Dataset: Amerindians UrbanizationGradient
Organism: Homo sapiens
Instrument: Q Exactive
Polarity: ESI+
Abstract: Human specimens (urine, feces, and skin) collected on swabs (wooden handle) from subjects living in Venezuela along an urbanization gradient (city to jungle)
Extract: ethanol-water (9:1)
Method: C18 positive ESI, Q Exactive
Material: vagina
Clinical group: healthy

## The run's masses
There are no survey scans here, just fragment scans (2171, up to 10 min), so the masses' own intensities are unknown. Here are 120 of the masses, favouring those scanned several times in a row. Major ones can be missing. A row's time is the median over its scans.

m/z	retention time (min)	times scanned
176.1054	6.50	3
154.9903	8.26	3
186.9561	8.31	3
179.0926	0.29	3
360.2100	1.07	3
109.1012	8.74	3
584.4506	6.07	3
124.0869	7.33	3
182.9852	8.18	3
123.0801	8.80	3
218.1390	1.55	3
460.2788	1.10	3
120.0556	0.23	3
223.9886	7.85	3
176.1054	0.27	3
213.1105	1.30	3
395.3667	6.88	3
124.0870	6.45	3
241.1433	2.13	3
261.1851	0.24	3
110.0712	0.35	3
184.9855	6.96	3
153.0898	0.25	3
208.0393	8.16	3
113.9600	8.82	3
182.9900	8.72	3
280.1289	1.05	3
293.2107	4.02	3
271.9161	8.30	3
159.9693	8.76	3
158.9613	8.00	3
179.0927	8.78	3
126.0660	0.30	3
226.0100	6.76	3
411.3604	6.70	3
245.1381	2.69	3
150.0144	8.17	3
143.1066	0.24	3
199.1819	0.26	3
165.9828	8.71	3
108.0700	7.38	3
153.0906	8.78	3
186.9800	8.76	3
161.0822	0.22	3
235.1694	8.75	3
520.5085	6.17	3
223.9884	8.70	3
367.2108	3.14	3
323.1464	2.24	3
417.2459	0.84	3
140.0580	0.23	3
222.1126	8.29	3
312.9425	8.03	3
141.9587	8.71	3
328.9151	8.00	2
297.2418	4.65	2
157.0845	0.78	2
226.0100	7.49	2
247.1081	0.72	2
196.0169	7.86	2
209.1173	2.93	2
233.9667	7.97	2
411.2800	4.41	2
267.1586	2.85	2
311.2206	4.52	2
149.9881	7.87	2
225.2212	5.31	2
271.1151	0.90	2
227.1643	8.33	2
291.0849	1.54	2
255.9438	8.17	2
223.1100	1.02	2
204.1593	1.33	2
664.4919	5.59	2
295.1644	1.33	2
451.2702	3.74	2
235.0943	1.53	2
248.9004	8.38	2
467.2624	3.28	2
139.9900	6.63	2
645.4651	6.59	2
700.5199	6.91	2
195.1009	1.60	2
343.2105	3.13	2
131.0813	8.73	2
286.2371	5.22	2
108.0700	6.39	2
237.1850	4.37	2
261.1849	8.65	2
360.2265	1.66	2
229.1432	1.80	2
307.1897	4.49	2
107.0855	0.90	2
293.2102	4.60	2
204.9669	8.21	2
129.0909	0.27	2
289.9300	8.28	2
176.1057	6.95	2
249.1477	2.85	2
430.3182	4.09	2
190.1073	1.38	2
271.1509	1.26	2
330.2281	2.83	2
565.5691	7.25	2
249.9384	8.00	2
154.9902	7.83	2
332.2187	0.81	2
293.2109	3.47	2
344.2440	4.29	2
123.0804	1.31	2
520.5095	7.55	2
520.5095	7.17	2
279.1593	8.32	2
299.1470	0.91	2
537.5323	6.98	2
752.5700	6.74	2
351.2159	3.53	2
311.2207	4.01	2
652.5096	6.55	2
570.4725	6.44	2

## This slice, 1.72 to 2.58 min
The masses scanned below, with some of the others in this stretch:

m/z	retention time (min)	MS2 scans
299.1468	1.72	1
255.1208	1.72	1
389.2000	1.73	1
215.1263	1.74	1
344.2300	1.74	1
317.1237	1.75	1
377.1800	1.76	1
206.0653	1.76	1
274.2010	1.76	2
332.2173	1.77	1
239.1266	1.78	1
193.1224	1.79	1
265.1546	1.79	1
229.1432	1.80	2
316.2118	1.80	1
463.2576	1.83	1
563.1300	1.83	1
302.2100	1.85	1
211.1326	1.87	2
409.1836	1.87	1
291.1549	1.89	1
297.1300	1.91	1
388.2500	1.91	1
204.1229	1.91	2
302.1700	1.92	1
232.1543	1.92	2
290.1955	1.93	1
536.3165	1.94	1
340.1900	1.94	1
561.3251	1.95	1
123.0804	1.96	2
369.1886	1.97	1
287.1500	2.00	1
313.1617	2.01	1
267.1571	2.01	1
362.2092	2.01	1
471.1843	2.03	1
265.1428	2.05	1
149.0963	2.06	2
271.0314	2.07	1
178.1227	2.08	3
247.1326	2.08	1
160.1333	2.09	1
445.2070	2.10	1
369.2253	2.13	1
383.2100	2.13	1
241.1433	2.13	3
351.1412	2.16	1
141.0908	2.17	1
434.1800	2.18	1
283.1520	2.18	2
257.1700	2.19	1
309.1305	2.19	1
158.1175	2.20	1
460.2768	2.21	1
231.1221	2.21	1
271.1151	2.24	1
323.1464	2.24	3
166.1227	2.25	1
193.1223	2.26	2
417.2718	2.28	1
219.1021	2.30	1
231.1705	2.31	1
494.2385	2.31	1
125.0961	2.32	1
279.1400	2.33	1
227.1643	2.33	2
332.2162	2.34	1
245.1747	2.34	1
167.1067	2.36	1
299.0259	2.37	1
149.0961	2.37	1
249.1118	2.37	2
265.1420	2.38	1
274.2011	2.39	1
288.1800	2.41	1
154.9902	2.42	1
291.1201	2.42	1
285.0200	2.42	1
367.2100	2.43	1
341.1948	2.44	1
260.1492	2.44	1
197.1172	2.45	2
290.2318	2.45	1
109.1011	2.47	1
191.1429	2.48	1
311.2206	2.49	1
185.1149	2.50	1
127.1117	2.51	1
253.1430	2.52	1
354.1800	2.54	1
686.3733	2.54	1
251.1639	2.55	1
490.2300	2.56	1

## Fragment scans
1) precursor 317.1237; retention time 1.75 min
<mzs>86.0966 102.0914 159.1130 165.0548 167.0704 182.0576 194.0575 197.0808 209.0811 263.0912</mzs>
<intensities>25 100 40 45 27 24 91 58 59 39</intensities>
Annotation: Mass differences fit 3 H2O to 263.0912. By mass alone: 86.0966 C5H12N+. Possible markers: 86.0966 (leucine or isoleucine immonium). Formula candidates: C15H17N4O4+ 0.36. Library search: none.

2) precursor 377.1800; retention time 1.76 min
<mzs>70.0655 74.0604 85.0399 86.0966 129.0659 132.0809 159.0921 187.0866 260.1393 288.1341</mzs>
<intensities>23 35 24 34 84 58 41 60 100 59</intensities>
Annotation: [M+H]+ of C18H24N4O5; a weak lead is CC(NC(=O)C(Cc1c[nH]c2ccccc12)NC(=O)C(N)C(C)O)C(=O)O or something close to it. Confidence 0.55.
Peak assignments:
m/z 70.0655 C4H8N+
m/z 74.0604 C3H8NO+
m/z 85.0399 C3H5N2O+
m/z 86.0966 C5H12N+
m/z 129.0659 C5H9N2O2+
m/z 132.0809 C9H10N+
m/z 159.0921 C10H11N2+
m/z 187.0866 C11H11N2O+
m/z 260.1393 C14H18N3O2+
m/z 288.1341 C15H18N3O3+

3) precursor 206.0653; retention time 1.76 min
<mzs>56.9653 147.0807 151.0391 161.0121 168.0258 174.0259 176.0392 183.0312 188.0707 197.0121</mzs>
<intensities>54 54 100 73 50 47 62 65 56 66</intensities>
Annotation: Reads as calcium adduct ion (CaC7H18O2S+). Confidence 0.55.

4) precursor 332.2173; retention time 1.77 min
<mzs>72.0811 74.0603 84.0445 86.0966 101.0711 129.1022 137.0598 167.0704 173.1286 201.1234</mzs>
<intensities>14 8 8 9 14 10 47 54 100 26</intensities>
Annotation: C15H30N3O5+; most likely C15H29N3O5 as [M+H]+. No structure assigned. Confidence 0.86.
Structure candidates for C15H29N3O5 [M+H]+, most likely first:
Thr-Val-Leu, CC(C)CC(NC(=O)C(NC(=O)C(N)C(C)O)C(C)C)C(=O)O 0.16
Thr-Val-Ile, CCC(C)C(NC(=O)C(NC(=O)C(N)C(C)O)C(C)C)C(=O)O 0.09
not listed 0.75
Peak assignments:
m/z 72.0811 C4H10N+
m/z 74.0603 C3H8NO+
m/z 84.0445 C4H6NO+
m/z 86.0966 C5H12N+
m/z 101.0711 C4H9N2O+
m/z 129.1022 C6H13N2O+
m/z 137.0598 C8H9O2+
m/z 167.0704 C9H11O3+
m/z 173.1286 C8H17N2O2+
m/z 201.1234 C9H17N2O3+

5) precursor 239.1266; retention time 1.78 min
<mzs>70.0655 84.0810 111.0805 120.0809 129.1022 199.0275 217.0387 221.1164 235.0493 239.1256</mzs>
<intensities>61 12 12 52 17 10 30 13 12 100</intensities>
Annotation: Mass differences fit H2O to 221.1164. By mass alone: 120.0809 C8H10N+, 84.0810 C5H10N+, 70.0655 C4H8N+. Possible markers: 120.0809 (phenylalanine immonium), 84.0810 (lysine or pipecolate immonium), 70.0655 (proline immonium). No confident formula. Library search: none.

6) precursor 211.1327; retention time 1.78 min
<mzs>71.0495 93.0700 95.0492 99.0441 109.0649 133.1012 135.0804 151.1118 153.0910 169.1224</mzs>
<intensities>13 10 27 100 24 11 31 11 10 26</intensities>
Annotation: Ion formula C12H19O3+; adduct and structure open. Confidence 1.00.
Peak assignments:
m/z 71.0495 C4H7O+
m/z 93.0700 C7H9+
m/z 95.0492 C6H7O+
m/z 99.0441 C5H7O2+
m/z 109.0649 C7H9O+
m/z 135.0804 C9H11O+
m/z 151.1118 C10H15O+
m/z 153.0910 C9H13O2+
m/z 169.1224 C10H17O2+

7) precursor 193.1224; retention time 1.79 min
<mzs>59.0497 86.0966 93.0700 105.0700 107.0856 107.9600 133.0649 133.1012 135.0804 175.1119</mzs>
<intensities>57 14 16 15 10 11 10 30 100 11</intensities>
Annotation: Mass differences fit H2O to 175.1119. By mass alone: 107.0856 C8H11+, 105.0700 C8H9+, 93.0700 C7H9+, 86.0966 C5H12N+, 59.0497 C3H7O+. No confident formula. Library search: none.

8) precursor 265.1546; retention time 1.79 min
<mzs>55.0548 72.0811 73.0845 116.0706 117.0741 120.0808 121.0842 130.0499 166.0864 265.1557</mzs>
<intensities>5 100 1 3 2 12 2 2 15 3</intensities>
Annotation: Likely Valylphenylalanine, CC(C)C(N)C(=O)NC(Cc1ccccc1)C(=O)O or a close isomer (C14H20N2O3, [M+H]+). Confidence 0.77.
Peak assignments:
m/z 55.0548 C4H7+
m/z 72.0811 C4H10N+
m/z 120.0808 C8H10N+
m/z 166.0864 C9H12NO2+
m/z 265.1557 C14H21N2O3+ (precursor)

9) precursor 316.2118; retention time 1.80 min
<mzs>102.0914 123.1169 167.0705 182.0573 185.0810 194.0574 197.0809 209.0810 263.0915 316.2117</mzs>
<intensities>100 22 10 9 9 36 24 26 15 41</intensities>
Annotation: C16H30NO5+; most likely C16H29NO5 as [M+H]+. No structure assigned. A better scan would help confirm this. Confidence 0.91.
Structure candidates for C16H29NO5 [M+H]+, most likely first:
COC(=O)CCC(=O)OCCN1C(C)(C)CC(O)CC1(C)C 0.40
C=C(CC(=O)OC)OOCCN1C(C)(C)CC(O)CC1(C)C 0.04
not listed 0.56
Peak assignments:
m/z 102.0914 C5H12NO+
m/z 123.1169 C9H15+
m/z 167.0705 C9H11O3+
m/z 185.0810 C9H13O4+
m/z 316.2117 C16H30NO5+ (precursor)

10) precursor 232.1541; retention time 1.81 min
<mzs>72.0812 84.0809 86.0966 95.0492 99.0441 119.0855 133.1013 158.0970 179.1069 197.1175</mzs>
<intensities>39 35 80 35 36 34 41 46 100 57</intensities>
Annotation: Ion formula C11H22NO4+; adduct and structure open. Confidence 0.91.
Peak assignments:
m/z 95.0492 C6H7O+
m/z 99.0441 C5H7O2+
m/z 119.0855 C9H11+
m/z 179.1069 C11H15O2+
m/z 197.1175 C11H17O3+

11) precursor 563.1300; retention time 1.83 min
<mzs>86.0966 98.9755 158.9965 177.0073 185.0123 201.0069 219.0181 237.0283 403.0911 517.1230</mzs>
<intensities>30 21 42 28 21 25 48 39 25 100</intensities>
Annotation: Mass differences fit CH2O2 to 517.1230. By mass alone: 86.0966 C5H12N+. Possible markers: 86.0966 (leucine or isoleucine immonium). No confident formula. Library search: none.

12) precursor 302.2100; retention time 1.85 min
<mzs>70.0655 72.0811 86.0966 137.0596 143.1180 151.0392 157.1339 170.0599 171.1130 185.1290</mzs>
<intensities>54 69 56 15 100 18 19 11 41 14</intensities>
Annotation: By mass alone: 86.0966 C5H12N+, 72.0811 C4H10N+, 70.0655 C4H8N+. Possible markers: 86.0966 (leucine or isoleucine immonium), 70.0655 (proline immonium). No confident formula. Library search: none.

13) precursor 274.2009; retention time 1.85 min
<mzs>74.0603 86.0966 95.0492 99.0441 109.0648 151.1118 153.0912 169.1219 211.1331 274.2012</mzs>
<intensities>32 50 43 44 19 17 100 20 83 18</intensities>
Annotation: Ion formula probably C14H28NO4+. Confidence 0.69.
Peak assignments:
m/z 95.0492 C6H7O+
m/z 99.0441 C5H7O2+
m/z 109.0648 C7H9O+
m/z 169.1219 C10H17O2+
m/z 211.1331 C12H19O3+
m/z 274.2012 C14H28NO4+ (precursor)

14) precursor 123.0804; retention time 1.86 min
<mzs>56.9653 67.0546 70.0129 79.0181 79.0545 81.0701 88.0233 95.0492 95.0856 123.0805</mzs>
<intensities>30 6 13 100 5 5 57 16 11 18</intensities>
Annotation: C8H11O+; most likely C8H10O as [M+H]+. No structure assigned. Confidence 0.98.
Peak assignments:
m/z 67.0546 C5H7+
m/z 79.0181 C5H3O+
m/z 79.0545 C6H7+
m/z 81.0701 C6H9+
m/z 95.0492 C6H7O+
m/z 95.0856 C7H11+

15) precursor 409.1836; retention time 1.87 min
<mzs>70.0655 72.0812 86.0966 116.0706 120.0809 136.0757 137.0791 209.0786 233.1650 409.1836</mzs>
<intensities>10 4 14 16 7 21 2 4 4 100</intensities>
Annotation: By mass alone: 120.0809 C8H10N+, 116.0706 C5H10NO2+, 86.0966 C5H12N+, 72.0812 C4H10N+, 70.0655 C4H8N+. Possible markers: 120.0809 (phenylalanine immonium), 86.0966 (leucine or isoleucine immonium), 70.0655 (proline immonium). No confident formula. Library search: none.

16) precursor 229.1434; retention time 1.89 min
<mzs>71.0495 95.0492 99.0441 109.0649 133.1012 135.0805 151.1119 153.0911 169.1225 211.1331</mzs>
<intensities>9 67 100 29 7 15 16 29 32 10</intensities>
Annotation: C12H21O4+; most likely C12H20O4 as [M+H]+. No structure assigned. Confidence 0.96.
Peak assignments:
m/z 71.0495 C4H7O+
m/z 95.0492 C6H7O+
m/z 99.0441 C5H7O2+
m/z 109.0649 C7H9O+
m/z 135.0805 C9H11O+
m/z 151.1119 C10H15O+
m/z 153.0911 C9H13O2+
m/z 169.1225 C10H17O2+
m/z 211.1331 C12H19O3+

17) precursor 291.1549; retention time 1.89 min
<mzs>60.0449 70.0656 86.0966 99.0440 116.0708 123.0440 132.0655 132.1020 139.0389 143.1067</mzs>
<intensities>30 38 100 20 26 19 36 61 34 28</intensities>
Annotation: C12H23N2O6+; most likely C12H22N2O6 as [M+H]+. No structure assigned. Confidence 0.72.
Peak assignments:
m/z 60.0449 C2H6NO+
m/z 70.0656 C4H8N+
m/z 86.0966 C5H12N+
m/z 99.0440 C5H7O2+
m/z 116.0708 C5H10NO2+
m/z 123.0440 C7H7O2+
m/z 132.0655 C5H10NO3+
m/z 132.1020 C6H14NO2+
m/z 139.0389 C7H7O3+
m/z 143.1067 C8H15O2+

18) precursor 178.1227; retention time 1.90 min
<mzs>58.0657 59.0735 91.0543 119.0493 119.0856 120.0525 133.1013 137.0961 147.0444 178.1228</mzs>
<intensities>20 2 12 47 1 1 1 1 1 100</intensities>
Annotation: Ion formula C11H16NO+; adduct and structure open. Confidence 1.00.
Structure candidates for C11H16NO [M]+, most likely first:
(2-formylphenyl)methyl-trimethylazanium, C[N+](C)(C)Cc1ccccc1C=O 0.16
trimethyl(phenacyl)azanium, C[N+](C)(C)CC(=O)c1ccccc1 0.09
(3-formylphenyl)methyl-trimethylazanium, C[N+](C)(C)Cc1cccc(C=O)c1 0.06
not listed 0.69
Peak assignments:
m/z 58.0657 C3H8N+
m/z 91.0543 C7H7+
m/z 119.0493 C8H7O+
m/z 178.1228 C11H16NO+ (precursor)

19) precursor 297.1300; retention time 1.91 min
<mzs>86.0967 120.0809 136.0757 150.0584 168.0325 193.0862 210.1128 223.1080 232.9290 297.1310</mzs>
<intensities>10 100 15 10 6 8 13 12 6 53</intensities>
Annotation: By mass alone: 86.0967 C5H12N+. No confident formula. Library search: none.

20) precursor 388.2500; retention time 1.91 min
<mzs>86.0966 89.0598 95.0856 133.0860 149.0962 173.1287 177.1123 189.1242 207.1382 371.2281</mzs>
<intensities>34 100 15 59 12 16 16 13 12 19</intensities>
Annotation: By mass alone: 95.0856 C7H11+, 89.0598 C4H9O2+, 86.0966 C5H12N+. Possible markers: 89.0598 (polyethylene glycol unit), 86.0966 (leucine or isoleucine immonium). No confident formula. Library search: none.

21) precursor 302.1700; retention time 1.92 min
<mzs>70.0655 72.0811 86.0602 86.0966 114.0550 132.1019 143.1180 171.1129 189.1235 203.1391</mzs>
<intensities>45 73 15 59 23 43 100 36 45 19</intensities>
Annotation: Ion formula probably C13H24N3O5+. A better scan would help confirm this. Confidence 0.73.
Peak assignments:
m/z 70.0655 C4H8N+
m/z 72.0811 C4H10N+
m/z 86.0602 C4H8NO+
m/z 86.0966 C5H12N+
m/z 114.0550 C5H8NO2+
m/z 132.1019 C6H14NO2+
m/z 143.1180 C7H15N2O+
m/z 171.1129 C8H15N2O2+
m/z 189.1235 C8H17N2O3+
m/z 203.1391 C9H19N2O3+

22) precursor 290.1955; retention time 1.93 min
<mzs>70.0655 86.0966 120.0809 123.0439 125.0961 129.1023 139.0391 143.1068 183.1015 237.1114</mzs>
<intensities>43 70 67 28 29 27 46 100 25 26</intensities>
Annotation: Ion formula probably C14H28NO5+. A better scan would help confirm this. Confidence 0.69.
Peak assignments:
m/z 70.0655 C4H8N+
m/z 86.0966 C5H12N+
m/z 120.0809 C8H10N+
m/z 123.0439 C7H7O2+
m/z 139.0391 C7H7O3+
m/z 143.1068 C8H15O2+

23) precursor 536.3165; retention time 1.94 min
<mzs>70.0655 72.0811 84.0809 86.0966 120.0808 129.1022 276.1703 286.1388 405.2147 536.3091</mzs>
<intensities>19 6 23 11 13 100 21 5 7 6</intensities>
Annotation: By mass alone: 120.0808 C8H10N+, 86.0966 C5H12N+, 84.0809 C5H10N+, 72.0811 C4H10N+, 70.0655 C4H8N+. Possible markers: 84.0809 (lysine or pipecolate immonium), 70.0655 (proline immonium). No confident formula. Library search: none.

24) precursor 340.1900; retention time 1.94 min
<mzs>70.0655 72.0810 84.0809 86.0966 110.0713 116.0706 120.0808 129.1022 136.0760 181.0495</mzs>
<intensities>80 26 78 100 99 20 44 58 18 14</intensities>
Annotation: By mass alone: 136.0760 C8H10NO+, 120.0808 C8H10N+, 116.0706 C5H10NO2+, 86.0966 C5H12N+, 84.0809 C5H10N+, 72.0810 C4H10N+, 70.0655 C4H8N+. Possible markers: 136.0760 (tyrosine immonium), 120.0808 (phenylalanine immonium), 86.0966 (leucine or isoleucine immonium). Formula candidates: C13H30N3O5S+ 0.15. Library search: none.

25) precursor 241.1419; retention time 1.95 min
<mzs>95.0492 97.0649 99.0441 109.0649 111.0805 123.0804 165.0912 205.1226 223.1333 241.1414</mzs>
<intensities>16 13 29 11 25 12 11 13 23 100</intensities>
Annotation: No confident formula. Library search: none.

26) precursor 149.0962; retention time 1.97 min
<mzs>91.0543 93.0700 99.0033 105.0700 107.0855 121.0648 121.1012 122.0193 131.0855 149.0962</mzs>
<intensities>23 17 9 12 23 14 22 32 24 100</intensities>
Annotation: Ion formula C10H13O+; adduct and structure open. Confidence 1.00.
Peak assignments:
m/z 91.0543 C7H7+
m/z 93.0700 C7H9+
m/z 105.0700 C8H9+
m/z 107.0855 C8H11+
m/z 121.0648 C8H9O+
m/z 131.0855 C10H11+
m/z 149.0962 C10H13O+ (precursor)

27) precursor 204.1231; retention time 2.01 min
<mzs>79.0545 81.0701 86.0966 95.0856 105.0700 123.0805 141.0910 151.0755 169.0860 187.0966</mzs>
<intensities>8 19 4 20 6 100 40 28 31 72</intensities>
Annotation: Ion formula C9H18NO4+; adduct and structure open. Confidence 1.00.
Peak assignments:
m/z 79.0545 C6H7+
m/z 81.0701 C6H9+
m/z 95.0856 C7H11+
m/z 105.0700 C8H9+
m/z 141.0910 C8H13O2+
m/z 151.0755 C9H11O2+
m/z 169.0860 C9H13O3+
m/z 187.0966 C9H15O4+

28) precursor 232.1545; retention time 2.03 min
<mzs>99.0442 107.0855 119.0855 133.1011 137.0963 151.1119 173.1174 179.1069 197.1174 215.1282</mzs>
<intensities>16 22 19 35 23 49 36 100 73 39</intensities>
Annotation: Ion formula C11H22NO4+; adduct and structure open. Confidence 1.00.
Peak assignments:
m/z 99.0442 C5H7O2+
m/z 107.0855 C8H11+
m/z 119.0855 C9H11+
m/z 137.0963 C9H13O+
m/z 151.1119 C10H15O+
m/z 173.1174 C9H17O3+
m/z 179.1069 C11H15O2+
m/z 197.1174 C11H17O3+
m/z 215.1282 C11H19O4+

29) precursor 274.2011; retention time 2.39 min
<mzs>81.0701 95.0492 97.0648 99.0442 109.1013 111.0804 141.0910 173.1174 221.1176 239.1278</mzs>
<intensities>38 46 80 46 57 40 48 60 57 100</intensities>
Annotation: Ion formula probably C14H28NO4+. Confidence 0.70.
Peak assignments:
m/z 81.0701 C6H9+
m/z 95.0492 C6H7O+
m/z 97.0648 C6H9O+
m/z 99.0442 C5H7O2+
m/z 109.1013 C8H13+
m/z 111.0804 C7H11O+
m/z 141.0910 C8H13O2+
m/z 173.1174 C9H17O3+

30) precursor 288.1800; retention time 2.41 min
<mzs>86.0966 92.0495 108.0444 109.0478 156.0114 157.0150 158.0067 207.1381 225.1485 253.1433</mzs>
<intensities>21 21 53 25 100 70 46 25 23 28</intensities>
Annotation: Ion formula probably C14H26NO5+. A better scan would help confirm this. Confidence 0.80.
Peak assignments:
m/z 86.0966 C5H12N+
m/z 92.0495 C6H6N+
m/z 108.0444 C6H6NO+
m/z 207.1381 C13H19O2+
m/z 225.1485 C13H21O3+
m/z 253.1433 C14H21O4+

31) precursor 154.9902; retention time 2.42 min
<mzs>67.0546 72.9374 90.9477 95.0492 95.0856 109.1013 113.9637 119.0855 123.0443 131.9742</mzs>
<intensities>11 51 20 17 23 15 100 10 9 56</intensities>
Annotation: Reads as iron adduct ion (FeC4H7N2O+). Confidence 0.92.

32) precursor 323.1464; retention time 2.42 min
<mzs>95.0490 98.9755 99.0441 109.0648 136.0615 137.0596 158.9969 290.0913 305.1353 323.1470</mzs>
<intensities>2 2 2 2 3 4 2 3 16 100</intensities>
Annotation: Mass differences fit H2O to 305.1353. Formula candidates: C12H23N2O8+ 0.09. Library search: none.

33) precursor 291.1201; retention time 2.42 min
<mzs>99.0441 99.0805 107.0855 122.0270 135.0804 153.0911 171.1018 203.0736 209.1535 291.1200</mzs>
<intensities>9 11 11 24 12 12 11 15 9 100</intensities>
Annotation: Ion formula probably C14H20NaO5+. Confidence 0.70.
Peak assignments:
m/z 99.0441 C5H7O2+
m/z 99.0805 C6H11O+
m/z 107.0855 C8H11+
m/z 135.0804 C9H11O+
m/z 153.0911 C9H13O2+
m/z 171.1018 C9H15O3+
m/z 291.1200 C14H20NaO5+ (precursor)

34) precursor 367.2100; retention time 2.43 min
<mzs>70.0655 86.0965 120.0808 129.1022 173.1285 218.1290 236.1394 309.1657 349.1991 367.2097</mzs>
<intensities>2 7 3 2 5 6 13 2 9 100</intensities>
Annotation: Mass differences fit H2O to 349.1991. By mass alone: 120.0808 C8H10N+, 86.0965 C5H12N+, 70.0655 C4H8N+. Possible markers: 120.0808 (phenylalanine immonium), 86.0965 (leucine or isoleucine immonium), 70.0655 (proline immonium). No confident formula. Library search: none.

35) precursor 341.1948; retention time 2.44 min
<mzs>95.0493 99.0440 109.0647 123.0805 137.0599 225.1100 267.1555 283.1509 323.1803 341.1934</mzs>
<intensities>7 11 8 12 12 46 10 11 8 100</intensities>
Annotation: No confident formula. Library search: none.

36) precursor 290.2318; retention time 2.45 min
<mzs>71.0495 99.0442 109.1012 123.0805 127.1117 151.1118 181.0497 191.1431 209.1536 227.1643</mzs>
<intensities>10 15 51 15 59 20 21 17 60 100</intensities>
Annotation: C15H32NO4+; most likely C15H28O4 as [M+NH4]+. No structure assigned. Confidence 0.85.
Peak assignments:
m/z 71.0495 C4H7O+
m/z 99.0442 C5H7O2+
m/z 109.1012 C8H13+
m/z 127.1117 C8H15O+
m/z 151.1118 C10H15O+
m/z 191.1431 C13H19O+
m/z 209.1536 C13H21O2+
m/z 227.1643 C13H23O3+

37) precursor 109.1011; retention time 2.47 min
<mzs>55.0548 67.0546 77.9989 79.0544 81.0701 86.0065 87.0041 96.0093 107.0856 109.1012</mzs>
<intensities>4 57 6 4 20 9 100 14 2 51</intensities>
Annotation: Ion formula C8H13+; adduct and structure open.

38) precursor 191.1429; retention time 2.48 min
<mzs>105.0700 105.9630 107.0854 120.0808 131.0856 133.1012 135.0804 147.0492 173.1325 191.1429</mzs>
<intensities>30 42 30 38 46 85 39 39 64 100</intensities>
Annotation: Mass differences fit H2O to 173.1325, C4H8 to 135.0804. Formula candidates: C13H19O+ 0.89. Assuming C13H19O+: fragments: 173.1325 C13H17+, 135.0804 C9H11O+, 131.0856 C10H11+, 107.0854 C8H11+, 105.0700 C8H9+. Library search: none.

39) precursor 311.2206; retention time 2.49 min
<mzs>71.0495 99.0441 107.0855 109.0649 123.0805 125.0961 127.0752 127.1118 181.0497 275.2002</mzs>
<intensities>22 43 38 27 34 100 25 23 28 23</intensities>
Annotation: A weak lead: FA 18:3;O2, C18H30O4, [M+H]+. Confidence 0.57.
Peak assignments:
m/z 71.0495 C4H7O+
m/z 99.0441 C5H7O2+
m/z 107.0855 C8H11+
m/z 109.0649 C7H9O+
m/z 127.0752 C7H11O2+
m/z 127.1118 C8H15O+
m/z 275.2002 C18H27O2+

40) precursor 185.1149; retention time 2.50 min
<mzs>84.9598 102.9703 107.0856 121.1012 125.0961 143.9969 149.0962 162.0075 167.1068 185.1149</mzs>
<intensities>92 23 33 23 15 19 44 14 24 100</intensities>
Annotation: No confident formula. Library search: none.

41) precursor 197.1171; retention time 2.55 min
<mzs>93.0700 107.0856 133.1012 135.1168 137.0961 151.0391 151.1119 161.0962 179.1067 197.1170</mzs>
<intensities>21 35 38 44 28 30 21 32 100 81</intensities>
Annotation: [M+H]+ of C11H16O3, probably Loliolide, CC1(C)CC(O)CC2(C)OC(=O)C=C12. Confidence 0.81. Class: Benzofurans.
Structure candidates for C11H16O3 [M+H]+, most likely first:
Loliolide, CC1(C)CC(O)CC2(C)OC(=O)C=C12 0.81
not listed 0.19
Peak assignments:
m/z 93.0700 C7H9+
m/z 107.0856 C8H11+
m/z 135.1168 C10H15+
m/z 137.0961 C9H13O+
m/z 151.1119 C10H15O+
m/z 161.0962 C11H13O+
m/z 179.1067 C11H15O2+
m/z 197.1170 C11H17O3+ (precursor)

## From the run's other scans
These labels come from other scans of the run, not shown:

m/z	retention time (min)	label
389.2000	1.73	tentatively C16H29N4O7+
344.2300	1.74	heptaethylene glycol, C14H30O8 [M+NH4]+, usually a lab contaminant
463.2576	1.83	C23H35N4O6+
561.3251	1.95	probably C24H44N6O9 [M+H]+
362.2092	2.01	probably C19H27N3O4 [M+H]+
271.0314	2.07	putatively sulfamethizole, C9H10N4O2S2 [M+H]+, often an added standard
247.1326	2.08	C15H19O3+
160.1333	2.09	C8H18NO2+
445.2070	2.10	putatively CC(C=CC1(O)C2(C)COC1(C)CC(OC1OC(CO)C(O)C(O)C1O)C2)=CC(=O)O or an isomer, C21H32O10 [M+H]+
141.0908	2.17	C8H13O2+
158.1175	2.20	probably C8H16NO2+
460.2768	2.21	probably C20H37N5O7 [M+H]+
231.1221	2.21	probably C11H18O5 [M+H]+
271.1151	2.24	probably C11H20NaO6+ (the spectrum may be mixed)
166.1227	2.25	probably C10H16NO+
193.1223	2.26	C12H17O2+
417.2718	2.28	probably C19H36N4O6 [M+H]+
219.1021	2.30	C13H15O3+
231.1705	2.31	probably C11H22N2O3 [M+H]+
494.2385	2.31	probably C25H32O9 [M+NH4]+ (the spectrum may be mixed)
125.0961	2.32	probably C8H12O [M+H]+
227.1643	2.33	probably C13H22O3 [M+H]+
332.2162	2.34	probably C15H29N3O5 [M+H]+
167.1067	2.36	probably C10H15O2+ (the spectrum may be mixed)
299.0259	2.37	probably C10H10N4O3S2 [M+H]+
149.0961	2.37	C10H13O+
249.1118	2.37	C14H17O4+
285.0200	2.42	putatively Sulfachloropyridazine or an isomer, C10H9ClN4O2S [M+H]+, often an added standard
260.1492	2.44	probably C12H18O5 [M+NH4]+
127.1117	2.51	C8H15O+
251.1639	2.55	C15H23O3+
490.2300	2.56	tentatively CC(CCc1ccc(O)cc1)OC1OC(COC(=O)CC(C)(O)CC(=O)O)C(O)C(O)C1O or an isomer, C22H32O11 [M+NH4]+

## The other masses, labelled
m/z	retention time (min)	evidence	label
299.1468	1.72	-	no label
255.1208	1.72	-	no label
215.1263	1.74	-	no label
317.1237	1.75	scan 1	no label
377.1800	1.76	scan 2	tentatively CC(NC(=O)C(Cc1c[nH]c2ccccc12)NC(=O)C(N)C(C)O)C(=O)O or an isomer, C18H24N4O5 [M+H]+
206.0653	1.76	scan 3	probably a calcium adduct ion
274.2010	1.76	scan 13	tentatively C14H28NO4+
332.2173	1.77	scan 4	probably C15H29N3O5 [M+H]+
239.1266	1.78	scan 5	no label
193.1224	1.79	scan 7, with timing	probably [M+H-2H2O]+ of the molecule that gives 229.1432 (C12H20O4)
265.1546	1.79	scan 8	likely Valylphenylalanine or an isomer, C14H20N2O3 [M+H]+
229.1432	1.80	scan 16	probably C12H20O4 [M+H]+
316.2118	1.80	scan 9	probably C16H29NO5 [M+H]+
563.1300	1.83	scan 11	no label
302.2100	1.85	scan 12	no label
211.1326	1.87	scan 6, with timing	probably [M+H-H2O]+ of the molecule that gives 229.1432 (C12H20O4)
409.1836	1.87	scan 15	no label
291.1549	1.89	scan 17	probably C12H22N2O6 [M+H]+
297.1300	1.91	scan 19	no label
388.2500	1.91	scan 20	no label
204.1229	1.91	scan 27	C9H18NO4+
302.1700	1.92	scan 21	tentatively C13H24N3O5+
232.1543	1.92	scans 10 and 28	C11H22NO4+
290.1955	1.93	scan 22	tentatively C14H28NO5+
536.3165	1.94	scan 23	no label
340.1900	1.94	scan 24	no label
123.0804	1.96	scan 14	probably C8H10O [M+H]+
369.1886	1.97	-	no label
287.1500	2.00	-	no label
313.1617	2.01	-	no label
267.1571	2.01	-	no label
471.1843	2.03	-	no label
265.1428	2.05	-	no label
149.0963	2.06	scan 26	C10H13O+
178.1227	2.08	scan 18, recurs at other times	C11H16NO+ (perhaps background, or a peak's tail)
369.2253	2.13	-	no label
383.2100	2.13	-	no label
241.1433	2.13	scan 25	no label
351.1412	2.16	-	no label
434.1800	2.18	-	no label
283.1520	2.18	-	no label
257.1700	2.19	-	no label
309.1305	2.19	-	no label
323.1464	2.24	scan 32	no label
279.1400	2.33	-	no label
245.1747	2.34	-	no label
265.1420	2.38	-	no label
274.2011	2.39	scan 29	tentatively C14H28NO4+
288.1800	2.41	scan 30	tentatively C14H26NO5+
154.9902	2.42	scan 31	probably an iron adduct ion
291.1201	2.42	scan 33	tentatively C14H20NaO5+
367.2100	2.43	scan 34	no label
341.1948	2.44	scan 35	no label
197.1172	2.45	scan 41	likely Loliolide, C11H16O3 [M+H]+
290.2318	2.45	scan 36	probably C15H28O4 [M+NH4]+
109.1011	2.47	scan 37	probably C8H13+
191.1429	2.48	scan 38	no label
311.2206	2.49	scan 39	tentatively FA 18:3;O2, C18H30O4 [M+H]+
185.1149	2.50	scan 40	no label
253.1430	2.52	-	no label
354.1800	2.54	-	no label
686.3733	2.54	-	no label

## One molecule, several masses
- At 1.80 min, 3 masses probably come from one molecule, C12H20O4: 229.1432 [M+H]+, 211.1326 [M+H-H2O]+ and 193.1224 [M+H-2H2O]+.